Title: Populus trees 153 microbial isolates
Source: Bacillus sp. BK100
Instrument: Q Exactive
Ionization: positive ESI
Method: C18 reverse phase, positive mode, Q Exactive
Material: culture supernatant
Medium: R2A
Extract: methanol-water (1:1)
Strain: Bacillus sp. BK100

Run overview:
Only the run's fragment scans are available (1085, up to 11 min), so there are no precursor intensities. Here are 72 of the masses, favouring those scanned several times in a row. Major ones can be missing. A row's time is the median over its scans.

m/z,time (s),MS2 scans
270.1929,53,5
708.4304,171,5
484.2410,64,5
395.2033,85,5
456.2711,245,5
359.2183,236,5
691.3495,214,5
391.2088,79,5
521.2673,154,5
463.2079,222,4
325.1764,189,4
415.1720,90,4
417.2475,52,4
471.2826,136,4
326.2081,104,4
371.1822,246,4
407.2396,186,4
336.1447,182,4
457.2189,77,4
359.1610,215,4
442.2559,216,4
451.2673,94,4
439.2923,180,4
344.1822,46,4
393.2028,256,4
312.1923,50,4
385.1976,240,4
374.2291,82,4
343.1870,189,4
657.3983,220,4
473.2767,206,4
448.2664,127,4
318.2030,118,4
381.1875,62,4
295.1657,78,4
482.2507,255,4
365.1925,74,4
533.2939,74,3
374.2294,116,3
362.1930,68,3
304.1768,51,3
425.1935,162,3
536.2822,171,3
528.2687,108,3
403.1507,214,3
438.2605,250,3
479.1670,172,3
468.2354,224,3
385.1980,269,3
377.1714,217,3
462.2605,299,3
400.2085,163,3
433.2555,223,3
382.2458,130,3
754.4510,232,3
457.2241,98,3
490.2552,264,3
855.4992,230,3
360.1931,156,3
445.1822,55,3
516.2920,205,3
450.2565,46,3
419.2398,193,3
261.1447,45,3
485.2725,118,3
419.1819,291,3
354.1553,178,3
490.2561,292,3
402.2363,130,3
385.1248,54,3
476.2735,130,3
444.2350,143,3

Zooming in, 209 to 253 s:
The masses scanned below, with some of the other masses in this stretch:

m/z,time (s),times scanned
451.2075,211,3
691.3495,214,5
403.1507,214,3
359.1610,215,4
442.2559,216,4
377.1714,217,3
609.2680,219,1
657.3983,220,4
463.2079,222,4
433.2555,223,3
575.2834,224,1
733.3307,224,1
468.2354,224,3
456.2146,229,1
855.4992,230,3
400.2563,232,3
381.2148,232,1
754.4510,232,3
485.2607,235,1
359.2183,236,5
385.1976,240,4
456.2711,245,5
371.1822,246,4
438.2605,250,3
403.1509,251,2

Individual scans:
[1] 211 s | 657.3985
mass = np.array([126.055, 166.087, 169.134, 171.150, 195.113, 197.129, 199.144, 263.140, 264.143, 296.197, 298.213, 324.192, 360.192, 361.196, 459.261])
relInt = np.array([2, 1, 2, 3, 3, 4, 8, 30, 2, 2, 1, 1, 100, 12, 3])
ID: [M+H]+ of C34H52N6O7; probably CC(C)C(N)C(=O)NC(C(=O)NC(C(=O)N1CCCC1C(=O)N1CCCC1C(=O)NC(Cc1ccccc1)C(=O)O)C(C)C)C(C)C or a near isomer. Confidence 0.72.
Annotated peaks: 360.192 = C19H26N3O4+; 263.140 = C14H19N2O3+; 199.144 = C10H19N2O2+; 197.129 = C10H17N2O2+

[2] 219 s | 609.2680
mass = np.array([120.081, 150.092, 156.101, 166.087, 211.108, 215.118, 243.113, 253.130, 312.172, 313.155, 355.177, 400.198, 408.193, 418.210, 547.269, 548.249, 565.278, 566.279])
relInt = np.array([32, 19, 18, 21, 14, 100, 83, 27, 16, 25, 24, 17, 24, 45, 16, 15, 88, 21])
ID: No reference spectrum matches. No formula scored well. Neutral losses: CO2 to 565.278. Small ions: 166.087 C9H12NO2+, 150.092 C9H12NO+.

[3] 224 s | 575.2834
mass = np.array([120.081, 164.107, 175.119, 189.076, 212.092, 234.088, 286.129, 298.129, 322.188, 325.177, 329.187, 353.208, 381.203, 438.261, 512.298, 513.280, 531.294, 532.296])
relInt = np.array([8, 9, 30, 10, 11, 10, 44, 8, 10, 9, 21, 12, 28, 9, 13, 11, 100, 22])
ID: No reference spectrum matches. No formula scored well. Neutral losses: CO2 to 531.294. Small ions: 164.107 C10H14NO+.

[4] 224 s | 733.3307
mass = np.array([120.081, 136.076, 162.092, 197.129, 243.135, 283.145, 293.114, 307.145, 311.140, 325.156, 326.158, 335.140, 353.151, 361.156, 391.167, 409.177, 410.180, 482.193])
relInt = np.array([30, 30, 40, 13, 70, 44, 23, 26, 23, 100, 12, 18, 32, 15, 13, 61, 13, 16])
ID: Ion formula probably C36H45N8O9+. This ion alone may not settle the call. Confidence 0.64.
Annotated peaks: 361.156 = C22H21N2O3+; 335.140 = C20H19N2O3+; 325.156 = C19H21N2O3+; 311.140 = C18H19N2O3+; 307.145 = C19H19N2O2+; 283.145 = C17H19N2O2+; 197.129 = C10H17N2O2+; 162.092 = C10H12NO+; 136.076 = C8H10NO+

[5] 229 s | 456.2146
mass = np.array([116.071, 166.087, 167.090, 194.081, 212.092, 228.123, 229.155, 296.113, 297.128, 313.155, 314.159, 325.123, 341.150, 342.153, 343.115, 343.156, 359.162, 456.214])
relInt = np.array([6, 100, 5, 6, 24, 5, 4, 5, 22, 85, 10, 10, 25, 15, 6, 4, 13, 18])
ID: Ion formula probably C19H35N3NaO6S+. This ion alone may not settle the call. Confidence 0.63.
Annotated peaks: 456.214 = C19H35N3NaO6S+ precursor; 359.162 = C14H28N2NaO5S+ (loss of C5H7NO); 341.150 = C14H26N2NaO4S+; 313.155 = C13H26N2NaO3S+; 228.123 = C11H18NO4+; 212.092 = C10H14NO4+; 194.081 = C10H12NO3+; 166.087 = C9H12NO2+; 116.071 = C5H10NO2+

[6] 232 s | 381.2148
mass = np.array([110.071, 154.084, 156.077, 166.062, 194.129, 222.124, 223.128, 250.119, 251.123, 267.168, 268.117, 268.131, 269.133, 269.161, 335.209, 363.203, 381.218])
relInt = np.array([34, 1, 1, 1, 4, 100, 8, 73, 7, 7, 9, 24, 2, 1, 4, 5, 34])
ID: Likely formula C18H28N4O5 ([M+H]+, ion C18H29N4O5+). Confidence 0.82. Class: Carboxylic acids and derivatives. A better scan would help confirm this.
Annotated peaks: 381.218 = C18H29N4O5+ precursor; 363.203 = C18H27N4O4+ (loss of H2O); 268.131 = C14H20O5+•; 250.119 = C12H16N3O3+; 222.124 = C11H16N3O2+; 110.071 = C5H8N3+

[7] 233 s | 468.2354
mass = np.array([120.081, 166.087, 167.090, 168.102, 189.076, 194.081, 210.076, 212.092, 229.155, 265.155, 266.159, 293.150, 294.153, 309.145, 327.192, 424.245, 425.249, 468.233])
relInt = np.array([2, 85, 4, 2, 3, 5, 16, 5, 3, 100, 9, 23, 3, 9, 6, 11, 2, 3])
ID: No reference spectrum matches. No formula scored well. Neutral losses: CO2 to 424.245, C8H13NO5 to 265.155. Small ions: 166.087 C9H12NO2+.

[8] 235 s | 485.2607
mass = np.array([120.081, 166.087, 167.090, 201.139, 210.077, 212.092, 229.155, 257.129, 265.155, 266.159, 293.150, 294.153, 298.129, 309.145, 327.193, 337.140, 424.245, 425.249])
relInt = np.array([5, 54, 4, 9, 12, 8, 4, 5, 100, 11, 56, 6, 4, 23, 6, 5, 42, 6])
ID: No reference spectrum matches. Formula candidates: C22H37N4O8+ 0.21. Small ions: 166.087 C9H12NO2+.

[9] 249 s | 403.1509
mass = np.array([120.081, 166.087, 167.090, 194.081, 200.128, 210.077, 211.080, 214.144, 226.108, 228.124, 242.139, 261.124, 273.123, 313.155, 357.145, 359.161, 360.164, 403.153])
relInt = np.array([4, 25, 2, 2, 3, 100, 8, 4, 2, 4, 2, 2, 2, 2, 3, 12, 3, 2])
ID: Likely formula C20H22N2O7 ([M+H]+, ion C20H23N2O7+). Confidence 0.87. Class: Carboxylic acids and derivatives.
Annotated peaks: 403.153 = C20H23N2O7+ precursor; 359.161 = C19H23N2O5+ (loss of CO2); 210.077 = C10H12NO4+; 166.087 = C9H12NO2+

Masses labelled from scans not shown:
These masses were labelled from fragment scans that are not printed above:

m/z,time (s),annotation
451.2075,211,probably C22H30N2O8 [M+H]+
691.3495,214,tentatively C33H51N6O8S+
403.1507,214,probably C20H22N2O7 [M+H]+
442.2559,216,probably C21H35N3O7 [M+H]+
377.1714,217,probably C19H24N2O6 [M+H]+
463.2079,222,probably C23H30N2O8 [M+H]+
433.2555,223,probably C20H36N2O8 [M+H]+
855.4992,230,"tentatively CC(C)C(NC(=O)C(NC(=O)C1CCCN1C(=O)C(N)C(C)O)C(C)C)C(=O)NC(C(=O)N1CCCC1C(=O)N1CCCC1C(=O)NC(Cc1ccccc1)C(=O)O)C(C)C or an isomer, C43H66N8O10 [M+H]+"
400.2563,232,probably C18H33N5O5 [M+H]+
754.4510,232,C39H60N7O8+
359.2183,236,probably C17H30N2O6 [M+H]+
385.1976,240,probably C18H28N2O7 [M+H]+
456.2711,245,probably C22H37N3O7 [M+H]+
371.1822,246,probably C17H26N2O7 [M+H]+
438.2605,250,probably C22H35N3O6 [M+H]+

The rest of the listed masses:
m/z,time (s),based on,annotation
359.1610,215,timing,probably [M+H-H2O]+ of the molecule that gives 377.1714 (C19H24N2O6)
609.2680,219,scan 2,unknown
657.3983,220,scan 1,"likely CC(C)C(N)C(=O)NC(C(=O)NC(C(=O)N1CCCC1C(=O)N1CCCC1C(=O)NC(Cc1ccccc1)C(=O)O)C(C)C)C(C)C or an isomer, C34H52N6O7 [M+H]+"
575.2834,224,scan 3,unknown
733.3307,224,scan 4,tentatively C36H45N8O9+
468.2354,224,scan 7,unknown
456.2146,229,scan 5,tentatively C19H35N3NaO6S+
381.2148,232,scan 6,probably C18H28N4O5 [M+H]+
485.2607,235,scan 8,unknown
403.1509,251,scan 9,probably C20H22N2O7 [M+H]+

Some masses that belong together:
- At 217 s, 2 masses probably come from one molecule, C19H24N2O6: 377.1714 [M+H]+ and 359.1610 [M+H-H2O]+.